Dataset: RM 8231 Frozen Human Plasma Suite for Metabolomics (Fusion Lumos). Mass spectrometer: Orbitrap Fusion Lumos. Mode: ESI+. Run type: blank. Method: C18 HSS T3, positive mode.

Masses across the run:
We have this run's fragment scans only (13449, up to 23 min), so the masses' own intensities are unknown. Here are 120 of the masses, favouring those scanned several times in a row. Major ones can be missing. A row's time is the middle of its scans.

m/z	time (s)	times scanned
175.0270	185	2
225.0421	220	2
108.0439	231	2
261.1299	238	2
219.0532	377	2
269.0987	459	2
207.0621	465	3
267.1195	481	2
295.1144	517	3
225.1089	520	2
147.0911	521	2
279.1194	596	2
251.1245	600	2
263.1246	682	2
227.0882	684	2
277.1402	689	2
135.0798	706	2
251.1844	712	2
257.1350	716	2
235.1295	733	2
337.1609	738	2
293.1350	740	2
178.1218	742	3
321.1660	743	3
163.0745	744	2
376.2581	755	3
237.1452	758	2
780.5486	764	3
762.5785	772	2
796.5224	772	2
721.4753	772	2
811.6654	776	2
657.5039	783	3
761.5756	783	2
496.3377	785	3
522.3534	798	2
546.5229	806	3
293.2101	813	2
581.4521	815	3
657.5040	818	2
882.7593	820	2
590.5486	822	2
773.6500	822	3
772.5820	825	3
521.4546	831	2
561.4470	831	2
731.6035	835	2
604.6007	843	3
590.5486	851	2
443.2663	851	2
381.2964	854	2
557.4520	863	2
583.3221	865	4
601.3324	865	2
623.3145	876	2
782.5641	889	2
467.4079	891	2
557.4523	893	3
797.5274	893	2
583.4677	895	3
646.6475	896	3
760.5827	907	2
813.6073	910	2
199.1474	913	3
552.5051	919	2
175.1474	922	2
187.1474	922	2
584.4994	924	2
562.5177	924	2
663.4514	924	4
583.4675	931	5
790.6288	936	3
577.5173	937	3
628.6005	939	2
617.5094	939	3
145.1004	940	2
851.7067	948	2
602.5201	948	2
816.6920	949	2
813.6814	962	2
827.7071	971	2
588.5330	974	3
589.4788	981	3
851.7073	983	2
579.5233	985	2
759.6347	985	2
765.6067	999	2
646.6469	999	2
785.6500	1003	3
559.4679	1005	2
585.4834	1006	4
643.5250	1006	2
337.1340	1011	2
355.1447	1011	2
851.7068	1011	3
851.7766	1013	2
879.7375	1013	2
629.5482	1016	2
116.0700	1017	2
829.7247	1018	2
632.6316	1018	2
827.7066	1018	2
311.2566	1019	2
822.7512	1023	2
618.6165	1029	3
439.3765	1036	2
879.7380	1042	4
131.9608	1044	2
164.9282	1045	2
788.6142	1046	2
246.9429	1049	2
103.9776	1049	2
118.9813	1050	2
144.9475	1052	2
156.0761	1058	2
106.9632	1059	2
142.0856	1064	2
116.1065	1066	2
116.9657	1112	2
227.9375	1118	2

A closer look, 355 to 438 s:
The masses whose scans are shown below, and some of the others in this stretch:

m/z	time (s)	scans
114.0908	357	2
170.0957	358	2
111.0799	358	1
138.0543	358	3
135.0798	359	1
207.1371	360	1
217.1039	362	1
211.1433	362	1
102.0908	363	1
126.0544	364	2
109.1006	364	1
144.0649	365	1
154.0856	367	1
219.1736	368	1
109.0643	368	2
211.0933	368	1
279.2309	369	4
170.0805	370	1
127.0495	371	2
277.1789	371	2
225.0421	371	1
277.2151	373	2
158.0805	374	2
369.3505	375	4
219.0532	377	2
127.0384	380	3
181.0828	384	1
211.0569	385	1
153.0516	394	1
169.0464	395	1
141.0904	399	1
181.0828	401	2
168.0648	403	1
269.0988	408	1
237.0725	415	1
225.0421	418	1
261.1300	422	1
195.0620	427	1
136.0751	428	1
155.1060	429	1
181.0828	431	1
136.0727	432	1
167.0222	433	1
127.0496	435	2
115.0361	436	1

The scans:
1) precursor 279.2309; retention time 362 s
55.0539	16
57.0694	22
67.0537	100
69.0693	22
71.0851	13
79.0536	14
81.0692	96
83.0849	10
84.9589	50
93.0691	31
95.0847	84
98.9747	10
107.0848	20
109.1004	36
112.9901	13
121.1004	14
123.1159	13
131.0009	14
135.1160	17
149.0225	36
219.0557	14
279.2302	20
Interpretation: Ion formula C18H31O2+; adduct and structure open. Confidence 1.00. Likely class: Fatty Acyls.
Peak assignments:
  m/z 279.2302 precursor
  m/z 135.1160 C10H15+
  m/z 123.1159 C9H15+
  m/z 121.1004 C9H13+
  m/z 109.1004 C8H13+
  m/z 107.0848 C8H11+
  m/z 95.0847 C7H11+
  m/z 93.0691 C7H9+
  m/z 83.0849 C6H11+
  m/z 81.0692 C6H9+
  m/z 79.0536 C6H7+
  m/z 71.0851 C5H11+
  m/z 69.0693 C5H9+
  m/z 67.0537 C5H7+
  m/z 57.0694 C4H9+
  m/z 55.0539 C4H7+

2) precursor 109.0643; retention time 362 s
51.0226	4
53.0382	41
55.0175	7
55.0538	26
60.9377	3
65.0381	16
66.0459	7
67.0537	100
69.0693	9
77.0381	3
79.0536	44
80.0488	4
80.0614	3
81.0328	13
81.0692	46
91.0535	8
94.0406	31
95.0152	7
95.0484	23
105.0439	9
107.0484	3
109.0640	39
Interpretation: Ion formula C7H9O+; adduct and structure open. Confidence 1.00.
Peak assignments:
  m/z 109.0640 precursor
  m/z 95.0484 C6H7O+ (CH2 lost)
  m/z 94.0406 C6H6O+•
  m/z 91.0535 C7H7+ (H2O lost)
  m/z 81.0692 C6H9+ (CO lost)
  m/z 81.0328 C5H5O+ (C2H4 lost)
  m/z 79.0536 C6H7+ (CH2O lost)
  m/z 67.0537 C5H7+ (C2H2O lost)
  m/z 65.0381 C5H5+ (C2H4O lost)
  m/z 55.0538 C4H7+ (C3H2O lost)
  m/z 55.0175 C3H3O+ (C4H6 lost)
  m/z 53.0382 C4H5+ (C3H4O lost)

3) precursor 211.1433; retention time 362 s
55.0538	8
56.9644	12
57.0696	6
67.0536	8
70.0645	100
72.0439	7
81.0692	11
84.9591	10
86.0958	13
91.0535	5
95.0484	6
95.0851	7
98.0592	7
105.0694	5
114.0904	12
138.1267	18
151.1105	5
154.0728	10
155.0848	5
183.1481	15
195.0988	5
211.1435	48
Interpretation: Tentative: Cyclo(proline-leucine) (C11H18N2O2, [M+H]+), CC(C)CC1NC(=O)C2CCCN2C1=O, or a close isomer. Class: Organic acids and derivatives > Carboxylic acids and derivatives.
Peak assignments:
  m/z 211.1435 precursor
  m/z 183.1481 C10H19N2O+ (CO lost)
  m/z 154.0728 C7H10N2O2+•
  m/z 138.1267 C9H16N+ (C2H3NO2 lost)
  m/z 114.0904 C6H12NO+ (C5H7NO lost)
  m/z 98.0592 C5H8NO+
  m/z 86.0958 C5H12N+
  m/z 72.0439 C3H6NO+
  m/z 70.0645 C4H8N+

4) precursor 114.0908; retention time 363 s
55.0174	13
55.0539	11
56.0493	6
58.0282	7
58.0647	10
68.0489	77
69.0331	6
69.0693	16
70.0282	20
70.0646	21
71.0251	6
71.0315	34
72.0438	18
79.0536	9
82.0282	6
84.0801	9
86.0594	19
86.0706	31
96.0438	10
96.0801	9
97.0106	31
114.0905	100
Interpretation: Ion formula C6H12NO+; adduct and structure open. May be an in-source fragment. Confidence 1.00.
Peak assignments:
  m/z 114.0905 precursor
  m/z 96.0801 C6H10N+ (H2O lost)
  m/z 86.0594 C4H8NO+ (C2H4 lost)
  m/z 84.0801 C5H10N+ (CH2O lost)
  m/z 79.0536 C6H7+ (H2O + NH3 lost)
  m/z 72.0438 C3H6NO+ (C3H6 lost)
  m/z 70.0646 C4H8N+ (C2H4O lost)
  m/z 70.0282 C3H4NO+ (C3H8 lost)
  m/z 69.0693 C5H9+ (CH3NO lost)
  m/z 69.0331 C4H5O+ (C2H7N lost)
  m/z 68.0489 C4H6N+ (C2H6O lost)
  m/z 58.0647 C3H8N+ (C3H4O lost)
  m/z 58.0282 C2H4NO+ (C4H8 lost)
  m/z 56.0493 C3H6N+ (C3H6O lost)
  m/z 55.0539 C4H7+ (C2H5NO lost)
  m/z 55.0174 C3H3O+ (C3H9N lost)

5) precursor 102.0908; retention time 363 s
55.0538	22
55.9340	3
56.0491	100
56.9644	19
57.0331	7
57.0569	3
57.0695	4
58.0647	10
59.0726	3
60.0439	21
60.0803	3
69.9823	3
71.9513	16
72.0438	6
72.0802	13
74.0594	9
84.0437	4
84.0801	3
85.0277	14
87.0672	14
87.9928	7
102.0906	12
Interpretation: Ion formula C5H12NO+; adduct and structure open. Confidence 1.00.
Peak assignments:
  m/z 102.0906 precursor
  m/z 74.0594 C3H8NO+ (C2H4 lost)
  m/z 72.0802 C4H10N+ (CH2O lost)
  m/z 72.0438 C3H6NO+ (C2H6 lost)
  m/z 60.0439 C2H6NO+ (C3H6 lost)
  m/z 58.0647 C3H8N+ (C2H4O lost)
  m/z 57.0695 C4H9+ (CH3NO lost)
  m/z 57.0331 C3H5O+ (C2H7N lost)
  m/z 56.0491 C3H6N+ (C2H6O lost)
  m/z 55.0538 C4H7+ (CH5NO lost)

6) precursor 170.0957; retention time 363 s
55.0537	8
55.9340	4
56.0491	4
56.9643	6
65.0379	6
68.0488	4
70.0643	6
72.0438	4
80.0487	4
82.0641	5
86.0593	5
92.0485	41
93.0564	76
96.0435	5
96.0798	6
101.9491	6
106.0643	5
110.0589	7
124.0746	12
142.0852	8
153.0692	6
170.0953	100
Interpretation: Ion formula C12H12N+; adduct and structure open. Confidence 1.00. Likely class: Benzene and substituted derivatives.
Peak assignments:
  m/z 170.0953 precursor
  m/z 153.0692 C12H9+ (NH3 lost)
  m/z 106.0643 C7H8N+ (C5H4 lost)
  m/z 93.0564 C6H7N+•
  m/z 92.0485 C6H6N+ (C6H6 lost)
  m/z 82.0641 C5H8N+ (C7H4 lost)
  m/z 80.0487 C5H6N+ (C7H6 lost)
  m/z 70.0643 C4H8N+
  m/z 68.0488 C4H6N+
  m/z 65.0379 C5H5+
  m/z 56.0491 C3H6N+
  m/z 55.0537 C4H7+

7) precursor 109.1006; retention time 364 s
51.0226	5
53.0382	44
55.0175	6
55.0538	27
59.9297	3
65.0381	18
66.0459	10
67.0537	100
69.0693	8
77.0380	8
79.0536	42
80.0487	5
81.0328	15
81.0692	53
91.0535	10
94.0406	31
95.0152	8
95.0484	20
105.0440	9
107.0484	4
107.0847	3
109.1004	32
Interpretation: Ion formula C8H13+; adduct and structure open. Confidence 0.99.
Peak assignments:
  m/z 109.1004 precursor
  m/z 81.0692 C6H9+ (C2H4 lost)
  m/z 79.0536 C6H7+ (C2H6 lost)
  m/z 69.0693 C5H9+ (C3H4 lost)
  m/z 67.0537 C5H7+ (C3H6 lost)
  m/z 65.0381 C5H5+ (C3H8 lost)
  m/z 55.0538 C4H7+ (C4H6 lost)
  m/z 53.0382 C4H5+ (C4H8 lost)
  m/z 51.0226 C4H3+ (C4H10 lost)

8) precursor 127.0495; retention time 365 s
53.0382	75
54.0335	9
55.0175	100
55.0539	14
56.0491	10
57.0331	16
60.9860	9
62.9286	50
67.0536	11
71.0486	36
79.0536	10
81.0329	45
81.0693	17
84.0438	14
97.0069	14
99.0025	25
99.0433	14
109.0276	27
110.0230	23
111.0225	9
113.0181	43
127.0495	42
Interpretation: Ion formula C5H7N2O2+; adduct and structure open. Confidence 0.99. Likely class: Diazines.
Peak assignments:
  m/z 127.0495 precursor
  m/z 110.0230 C5H4NO2+ (NH3 lost)
  m/z 84.0438 C4H6NO+ (HNCO lost)
  m/z 71.0486 C4H7O+ (CN2O lost)
  m/z 57.0331 C3H5O+ (C2H2N2O lost)
  m/z 56.0491 C3H6N+ (C2HNO2 lost)
  m/z 55.0539 C4H7+ (CN2O2 lost)
  m/z 55.0175 C3H3O+ (C2H4N2O lost)
  m/z 54.0335 C3H4N+ (C2H3NO2 lost)
  m/z 53.0382 C4H5+ (CH2N2O2 lost)

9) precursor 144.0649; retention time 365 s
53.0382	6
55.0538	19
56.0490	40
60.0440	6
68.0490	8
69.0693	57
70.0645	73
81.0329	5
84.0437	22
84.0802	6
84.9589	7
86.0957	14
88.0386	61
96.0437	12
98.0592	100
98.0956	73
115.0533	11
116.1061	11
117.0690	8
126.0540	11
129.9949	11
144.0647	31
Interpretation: Ion formula C6H10NO3+; adduct and structure open. Confidence 0.98.
Peak assignments:
  m/z 144.0647 precursor
  m/z 126.0540 C6H8NO2+ (H2O lost)
  m/z 98.0592 C5H8NO+ (CH2O2 lost)
  m/z 96.0437 C5H6NO+ (CH4O2 lost)
  m/z 88.0386 C3H6NO2+ (C3H4O lost)
  m/z 84.0437 C4H6NO+ (C2H4O2 lost)
  m/z 81.0329 C5H5O+ (CH5NO2 lost)
  m/z 70.0645 C4H8N+ (C2H2O3 lost)
  m/z 69.0693 C5H9+ (CHNO3 lost)
  m/z 68.0490 C4H6N+ (C2H4O3 lost)
  m/z 60.0440 C2H6NO+ (C4H4O2 lost)
  m/z 56.0490 C3H6N+ (C3H4O3 lost)
  m/z 55.0538 C4H7+ (C2H3NO3 lost)
  m/z 53.0382 C4H5+ (C2H5NO3 lost)

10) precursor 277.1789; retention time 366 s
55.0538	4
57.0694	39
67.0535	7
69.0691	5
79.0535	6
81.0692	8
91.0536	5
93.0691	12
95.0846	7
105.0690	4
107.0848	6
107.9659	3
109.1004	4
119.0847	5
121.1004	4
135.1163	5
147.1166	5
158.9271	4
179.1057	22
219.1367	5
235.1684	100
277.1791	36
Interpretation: Ion formula C17H25O3+; adduct and structure open. Confidence 1.00.
Peak assignments:
  m/z 277.1791 precursor
  m/z 235.1684 C15H23O2+ (C2H2O lost)
  m/z 219.1367 C14H19O2+ (C3H6O lost)
  m/z 179.1057 C11H15O2+ (C6H10O lost)
  m/z 147.1166 C11H15+
  m/z 135.1163 C10H15+
  m/z 119.0847 C9H11+
  m/z 107.0848 C8H11+
  m/z 105.0690 C8H9+
  m/z 95.0846 C7H11+
  m/z 93.0691 C7H9+
  m/z 91.0536 C7H7+
  m/z 81.0692 C6H9+
  m/z 79.0535 C6H7+
  m/z 69.0691 C5H9+
  m/z 67.0535 C5H7+
  m/z 57.0694 C4H9+
  m/z 55.0538 C4H7+

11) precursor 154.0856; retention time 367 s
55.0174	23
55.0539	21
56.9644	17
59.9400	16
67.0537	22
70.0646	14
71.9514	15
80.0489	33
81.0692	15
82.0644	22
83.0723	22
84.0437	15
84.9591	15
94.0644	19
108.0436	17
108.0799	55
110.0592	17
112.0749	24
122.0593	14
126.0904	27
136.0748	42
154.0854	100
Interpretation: Ion formula C8H12NO2+; adduct and structure open. Confidence 0.99.
Peak assignments:
  m/z 154.0854 precursor
  m/z 136.0748 C8H10NO+ (H2O lost)
  m/z 126.0904 C7H12NO+ (CO lost)
  m/z 122.0593 C7H8NO+ (CH4O lost)
  m/z 112.0749 C6H10NO+ (C2H2O lost)
  m/z 110.0592 C6H8NO+ (C2H4O lost)
  m/z 108.0799 C7H10N+ (CH2O2 lost)
  m/z 108.0436 C6H6NO+ (C2H6O lost)
  m/z 94.0644 C6H8N+ (C2H4O2 lost)
  m/z 84.0437 C4H6NO+ (C4H6O lost)
  m/z 82.0644 C5H8N+ (C3H4O2 lost)
  m/z 81.0692 C6H9+ (C2H3NO2 lost)
  m/z 80.0489 C5H6N+ (C3H6O2 lost)
  m/z 70.0646 C4H8N+ (C4H4O2 lost)
  m/z 67.0537 C5H7+ (C3H5NO2 lost)
  m/z 55.0539 C4H7+ (C4H5NO2 lost)
  m/z 55.0174 C3H3O+ (C5H9NO lost)

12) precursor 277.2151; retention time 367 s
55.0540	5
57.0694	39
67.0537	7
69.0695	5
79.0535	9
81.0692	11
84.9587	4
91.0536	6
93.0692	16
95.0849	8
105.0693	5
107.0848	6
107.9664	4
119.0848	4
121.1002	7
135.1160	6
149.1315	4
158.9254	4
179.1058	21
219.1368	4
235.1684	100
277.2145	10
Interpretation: Ion formula C18H29O2+; adduct and structure open. Confidence 1.00.
Peak assignments:
  m/z 277.2145 precursor
  m/z 235.1684 C15H23O2+ (C3H6 lost)
  m/z 179.1058 C11H15O2+ (C7H14 lost)
  m/z 135.1160 C10H15+
  m/z 121.1002 C9H13+
  m/z 119.0848 C9H11+
  m/z 107.0848 C8H11+
  m/z 105.0693 C8H9+
  m/z 95.0849 C7H11+
  m/z 93.0692 C7H9+
  m/z 91.0536 C7H7+
  m/z 81.0692 C6H9+
  m/z 79.0535 C6H7+
  m/z 69.0695 C5H9+
  m/z 67.0537 C5H7+
  m/z 57.0694 C4H9+
  m/z 55.0540 C4H7+

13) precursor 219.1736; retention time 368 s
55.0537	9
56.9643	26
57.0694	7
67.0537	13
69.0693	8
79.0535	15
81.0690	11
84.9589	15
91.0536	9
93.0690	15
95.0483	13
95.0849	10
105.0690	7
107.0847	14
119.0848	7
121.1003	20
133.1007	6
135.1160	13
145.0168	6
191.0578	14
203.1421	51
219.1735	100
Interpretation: Ion formula C15H23O+; adduct and structure open. Confidence 1.00.
Candidates for C15H24O2 [M+H-H2O]+, with the chance of each:
  3,5-Di-tert-butyl-4-hydroxybenzyl alcohol, CC(C)(C)c1cc(CO)cc(C(C)(C)C)c1O, p=0.28
  none of these, p=0.72
Peak assignments:
  m/z 219.1735 precursor
  m/z 203.1421 C14H19O+ (CH4 lost)
  m/z 135.1160 C10H15+ (C5H8O lost)
  m/z 133.1007 C10H13+ (C5H10O lost)
  m/z 121.1003 C9H13+ (C6H10O lost)
  m/z 119.0848 C9H11+
  m/z 107.0847 C8H11+
  m/z 105.0690 C8H9+
  m/z 95.0849 C7H11+
  m/z 95.0483 C6H7O+
  m/z 93.0690 C7H9+
  m/z 91.0536 C7H7+
  m/z 81.0690 C6H9+
  m/z 79.0535 C6H7+
  m/z 69.0693 C5H9+
  m/z 67.0537 C5H7+
  m/z 57.0694 C4H9+
  m/z 55.0537 C4H7+

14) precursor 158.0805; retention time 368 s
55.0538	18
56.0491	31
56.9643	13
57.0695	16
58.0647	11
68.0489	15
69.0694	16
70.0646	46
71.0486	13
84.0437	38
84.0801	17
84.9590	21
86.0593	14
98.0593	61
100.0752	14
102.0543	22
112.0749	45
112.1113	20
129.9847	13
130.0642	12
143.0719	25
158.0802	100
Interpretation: Ion C7H12NO3+, likely [M+H]+ of C7H11NO3; structure open. Confidence 0.85.
Candidates for C7H11NO3 [M+H]+, with the chance of each:
  N-acetylproline, CC(=O)N1CCCC1C(=O)O, p=0.14
  none of these, p=0.86
Peak assignments:
  m/z 158.0802 precursor
  m/z 112.0749 C6H10NO+ (CH2O2 lost)
  m/z 102.0543 C4H8NO2+ (C3H4O lost)
  m/z 100.0752 C5H10NO+ (C2H2O2 lost)
  m/z 98.0593 C5H8NO+ (C2H4O2 lost)
  m/z 86.0593 C4H8NO+ (C3H4O2 lost)
  m/z 84.0801 C5H10N+ (C2H2O3 lost)
  m/z 84.0437 C4H6NO+ (C3H6O2 lost)
  m/z 71.0486 C4H7O+ (C3H5NO2 lost)
  m/z 70.0646 C4H8N+ (C3H4O3 lost)
  m/z 69.0694 C5H9+ (C2H3NO3 lost)
  m/z 68.0489 C4H6N+ (C3H6O3 lost)
  m/z 58.0647 C3H8N+
  m/z 57.0695 C4H9+
  m/z 56.0491 C3H6N+
  m/z 55.0538 C4H7+

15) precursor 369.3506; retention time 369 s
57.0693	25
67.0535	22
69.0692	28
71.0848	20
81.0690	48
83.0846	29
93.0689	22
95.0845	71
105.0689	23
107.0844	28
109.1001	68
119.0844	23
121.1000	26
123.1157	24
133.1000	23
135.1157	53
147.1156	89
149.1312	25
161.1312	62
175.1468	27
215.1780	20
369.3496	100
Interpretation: Ion formula C27H45+; adduct and structure open. Confidence 1.00.
Peak assignments:
  m/z 369.3496 precursor
  m/z 215.1780 C16H23+
  m/z 175.1468 C13H19+
  m/z 161.1312 C12H17+
  m/z 149.1312 C11H17+
  m/z 147.1156 C11H15+
  m/z 135.1157 C10H15+
  m/z 133.1000 C10H13+
  m/z 123.1157 C9H15+
  m/z 121.1000 C9H13+
  m/z 119.0844 C9H11+
  m/z 109.1001 C8H13+
  m/z 107.0844 C8H11+
  m/z 105.0689 C8H9+
  m/z 95.0845 C7H11+
  m/z 93.0689 C7H9+
  m/z 83.0846 C6H11+
  m/z 81.0690 C6H9+
  m/z 71.0848 C5H11+
  m/z 69.0692 C5H9+
  m/z 67.0535 C5H7+
  m/z 57.0693 C4H9+

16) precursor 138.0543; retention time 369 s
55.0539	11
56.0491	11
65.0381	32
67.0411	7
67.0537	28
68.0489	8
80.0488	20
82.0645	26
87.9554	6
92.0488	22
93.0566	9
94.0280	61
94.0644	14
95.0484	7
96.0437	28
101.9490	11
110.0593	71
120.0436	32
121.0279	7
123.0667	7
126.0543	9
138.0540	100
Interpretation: Ion formula C7H8NO2+; adduct and structure open. Confidence 1.00.
Peak assignments:
  m/z 138.0540 precursor
  m/z 121.0279 C7H5O2+ (NH3 lost)
  m/z 120.0436 C7H6NO+ (H2O lost)
  m/z 110.0593 C6H8NO+ (CO lost)
  m/z 96.0437 C5H6NO+ (C2H2O lost)
  m/z 95.0484 C6H7O+ (HNCO lost)
  m/z 94.0644 C6H8N+ (CO2 lost)
  m/z 94.0280 C5H4NO+ (C2H4O lost)
  m/z 93.0566 C6H7N+•
  m/z 92.0488 C6H6N+ (CH2O2 lost)
  m/z 82.0645 C5H8N+ (C2O2 lost)
  m/z 80.0488 C5H6N+ (C2H2O2 lost)
  m/z 68.0489 C4H6N+ (C3H2O2 lost)
  m/z 67.0537 C5H7+ (C2HNO2 lost)
  m/z 65.0381 C5H5+ (C2H3NO2 lost)
  m/z 56.0491 C3H6N+ (C4H2O2 lost)
  m/z 55.0539 C4H7+ (C3HNO2 lost)

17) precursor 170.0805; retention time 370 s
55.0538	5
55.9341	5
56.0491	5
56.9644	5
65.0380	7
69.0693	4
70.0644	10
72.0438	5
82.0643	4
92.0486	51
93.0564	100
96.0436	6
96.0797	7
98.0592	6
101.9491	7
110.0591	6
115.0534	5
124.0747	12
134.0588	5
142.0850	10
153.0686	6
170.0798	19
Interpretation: Ion C8H12NO3+, likely [M+H]+ of C8H11NO3; structure open. Confidence 0.71.
Candidates for C8H11NO3 [M+H]+, with the chance of each:
  pyridoxine, Cc1ncc(CO)c(CO)c1O, p=0.12
  2-hydroxy-1-[1-(2-hydroxyethyl)pyrrol-2-yl]ethanone, O=C(CO)c1cccn1CCO, p=0.06
  7-(hydroxymethyl)-2,3-dihydro-1H-pyrrolizine-1,2-diol, OCc1ccn2c1C(O)C(O)C2, p=0.04
  none of these, p=0.78
Peak assignments:
  m/z 170.0798 precursor
  m/z 142.0850 C7H12NO2+ (CO lost)
  m/z 134.0588 C8H8NO+ (2 H2O lost)
  m/z 124.0747 C7H10NO+ (CH2O2 lost)
  m/z 110.0591 C6H8NO+ (C2H4O2 lost)
  m/z 98.0592 C5H8NO+ (C3H4O2 lost)
  m/z 96.0797 C6H10N+ (C2H2O3 lost)
  m/z 96.0436 C5H6NO+ (C3H6O2 lost)
  m/z 93.0564 C6H7N+•
  m/z 92.0486 C6H6N+ (C2H6O3 lost)
  m/z 82.0643 C5H8N+ (C3H4O3 lost)
  m/z 72.0438 C3H6NO+ (C5H6O2 lost)
  m/z 70.0644 C4H8N+
  m/z 69.0693 C5H9+
  m/z 65.0380 C5H5+
  m/z 56.0491 C3H6N+
  m/z 55.0538 C4H7+

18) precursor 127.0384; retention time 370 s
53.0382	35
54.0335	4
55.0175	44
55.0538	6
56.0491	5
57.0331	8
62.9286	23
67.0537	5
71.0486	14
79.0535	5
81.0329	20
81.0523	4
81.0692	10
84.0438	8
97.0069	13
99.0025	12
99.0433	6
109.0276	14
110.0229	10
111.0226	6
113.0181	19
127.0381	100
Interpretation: Ion formula C6H7O3+; adduct and structure open. Confidence 0.99.
Peak assignments:
  m/z 127.0381 precursor
  m/z 109.0276 C6H5O2+ (H2O lost)
  m/z 99.0433 C5H7O2+ (CO lost)
  m/z 81.0329 C5H5O+ (CH2O2 lost)
  m/z 71.0486 C4H7O+ (C2O2 lost)
  m/z 57.0331 C3H5O+ (C3H2O2 lost)
  m/z 55.0538 C4H7+ (C2O3 lost)
  m/z 55.0175 C3H3O+ (C3H4O2 lost)
  m/z 53.0382 C4H5+ (C2H2O3 lost)

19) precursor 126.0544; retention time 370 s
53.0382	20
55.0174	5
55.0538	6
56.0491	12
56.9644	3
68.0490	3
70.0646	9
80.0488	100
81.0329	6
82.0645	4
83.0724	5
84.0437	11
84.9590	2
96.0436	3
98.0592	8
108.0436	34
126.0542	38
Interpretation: Ion formula C6H8NO2+; adduct and structure open. Confidence 1.00.
Peak assignments:
  m/z 126.0542 precursor
  m/z 108.0436 C6H6NO+ (H2O lost)
  m/z 98.0592 C5H8NO+ (CO lost)
  m/z 84.0437 C4H6NO+ (C2H2O lost)
  m/z 82.0645 C5H8N+ (CO2 lost)
  m/z 81.0329 C5H5O+ (CH3NO lost)
  m/z 80.0488 C5H6N+ (CH2O2 lost)
  m/z 70.0646 C4H8N+ (C2O2 lost)
  m/z 56.0491 C3H6N+ (C3H2O2 lost)
  m/z 55.0538 C4H7+ (C2HNO2 lost)
  m/z 55.0174 C3H3O+ (C3H5NO lost)
  m/z 53.0382 C4H5+ (C2H3NO2 lost)

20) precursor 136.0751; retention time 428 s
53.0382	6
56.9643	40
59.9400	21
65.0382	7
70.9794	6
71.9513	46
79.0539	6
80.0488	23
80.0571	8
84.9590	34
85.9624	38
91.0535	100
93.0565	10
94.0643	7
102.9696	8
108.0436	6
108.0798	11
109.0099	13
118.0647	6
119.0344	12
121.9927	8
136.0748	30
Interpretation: Ion formula C8H10NO+; adduct and structure open.

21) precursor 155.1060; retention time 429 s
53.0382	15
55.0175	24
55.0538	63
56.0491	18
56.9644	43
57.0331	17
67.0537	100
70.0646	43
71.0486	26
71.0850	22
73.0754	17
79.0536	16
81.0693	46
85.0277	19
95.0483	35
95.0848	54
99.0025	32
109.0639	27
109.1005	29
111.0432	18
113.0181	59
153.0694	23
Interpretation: Losses from the precursor: CH2O2 to 109.1005, C2H6O to 109.0639, C2H4O2 to 95.0848. Small ions: 111.0432 C6H7O2+, 109.1005 C8H13+, 109.0639 C7H9O+, 95.0848 C7H11+, 95.0483 C6H7O+, 85.0277 C4H5O2+, 81.0693 C6H9+, 79.0536 C6H7+, 71.0850 C5H11+, 71.0486 C4H7O+, 67.0537 C5H7+, 57.0331 C3H5O+, 55.0538 C4H7+, 55.0175 C3H3O+, 53.0382 C4H5+. No formula scored well. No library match.

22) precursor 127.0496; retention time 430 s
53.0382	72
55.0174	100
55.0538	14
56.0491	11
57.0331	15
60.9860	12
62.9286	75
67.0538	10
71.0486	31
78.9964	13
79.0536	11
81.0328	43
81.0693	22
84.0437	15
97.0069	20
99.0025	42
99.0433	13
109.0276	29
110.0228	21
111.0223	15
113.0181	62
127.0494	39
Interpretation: Ion formula C5H7N2O2+; adduct and structure open.

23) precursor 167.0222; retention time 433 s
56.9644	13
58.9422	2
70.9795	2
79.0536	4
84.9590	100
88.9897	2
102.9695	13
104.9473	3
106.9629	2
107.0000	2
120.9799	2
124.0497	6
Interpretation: Reads as inorganic or metal-containing ion. Confidence 0.80.

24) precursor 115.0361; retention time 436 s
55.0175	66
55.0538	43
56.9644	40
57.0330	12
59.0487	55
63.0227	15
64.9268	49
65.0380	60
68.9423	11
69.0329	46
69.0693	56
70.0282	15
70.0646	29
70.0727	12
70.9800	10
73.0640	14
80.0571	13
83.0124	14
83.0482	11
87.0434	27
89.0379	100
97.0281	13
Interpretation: Small ions: 83.0482 C5H7O+, 70.0282 C3H4NO+, 59.0487 C3H7O+. No formula scored well. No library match.

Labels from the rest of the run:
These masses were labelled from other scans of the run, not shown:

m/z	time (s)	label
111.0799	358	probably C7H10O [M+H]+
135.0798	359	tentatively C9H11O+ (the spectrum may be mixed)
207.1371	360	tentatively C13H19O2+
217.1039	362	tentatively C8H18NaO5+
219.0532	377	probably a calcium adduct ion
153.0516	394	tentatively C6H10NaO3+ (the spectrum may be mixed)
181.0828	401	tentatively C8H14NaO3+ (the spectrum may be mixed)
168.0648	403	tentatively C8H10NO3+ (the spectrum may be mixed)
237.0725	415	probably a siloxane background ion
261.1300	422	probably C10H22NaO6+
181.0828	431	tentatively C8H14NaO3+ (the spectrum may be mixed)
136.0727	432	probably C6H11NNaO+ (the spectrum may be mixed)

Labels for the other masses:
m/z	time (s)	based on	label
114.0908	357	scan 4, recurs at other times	C6H12NO+ (perhaps background, or a peak's tail)
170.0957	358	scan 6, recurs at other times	C12H12N+ (perhaps background, or a peak's tail)
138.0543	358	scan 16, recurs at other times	C7H8NO2+ (perhaps background, or a peak's tail)
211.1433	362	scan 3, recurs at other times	tentatively Cyclo(proline-leucine) or an isomer, C11H18N2O2 [M+H]+ (perhaps background, or a peak's tail)
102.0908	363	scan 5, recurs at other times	C5H12NO+ (perhaps background, or a peak's tail)
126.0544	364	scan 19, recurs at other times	C6H8NO2+ (perhaps background, or a peak's tail)
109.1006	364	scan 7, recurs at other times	C8H13+ (perhaps background, or a peak's tail)
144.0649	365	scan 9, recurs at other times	C6H10NO3+ (perhaps background, or a peak's tail)
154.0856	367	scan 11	C8H12NO2+
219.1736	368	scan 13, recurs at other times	C15H23O+ (perhaps background, or a peak's tail)
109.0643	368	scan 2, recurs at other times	C7H9O+ (perhaps background, or a peak's tail)
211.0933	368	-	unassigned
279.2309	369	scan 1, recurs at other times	C18H31O2+ (perhaps background, or a peak's tail)
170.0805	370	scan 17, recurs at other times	probably C8H11NO3 [M+H]+ (perhaps background, or a peak's tail)
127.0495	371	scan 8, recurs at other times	C5H7N2O2+ (perhaps background, or a peak's tail)
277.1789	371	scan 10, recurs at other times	C17H25O3+ (perhaps background, or a peak's tail)
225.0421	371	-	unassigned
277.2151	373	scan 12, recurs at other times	C18H29O2+ (perhaps background, or a peak's tail)
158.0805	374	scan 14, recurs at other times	probably C7H11NO3 [M+H]+ (perhaps background, or a peak's tail)
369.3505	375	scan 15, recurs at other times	C27H45+ (perhaps background, or a peak's tail)
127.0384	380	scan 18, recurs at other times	C6H7O3+ (perhaps background, or a peak's tail)
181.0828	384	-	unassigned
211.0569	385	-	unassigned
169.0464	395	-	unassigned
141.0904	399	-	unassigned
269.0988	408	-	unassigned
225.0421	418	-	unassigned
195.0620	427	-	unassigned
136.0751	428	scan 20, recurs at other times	probably C8H10NO+ (perhaps background, or a peak's tail)
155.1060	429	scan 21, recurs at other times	unassigned (perhaps background, or a peak's tail)
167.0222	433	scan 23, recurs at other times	probably an inorganic or metal-containing ion (perhaps background, or a peak's tail)
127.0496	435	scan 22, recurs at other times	probably C5H7N2O2+ (perhaps background, or a peak's tail)
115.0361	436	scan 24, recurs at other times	unassigned (perhaps background, or a peak's tail)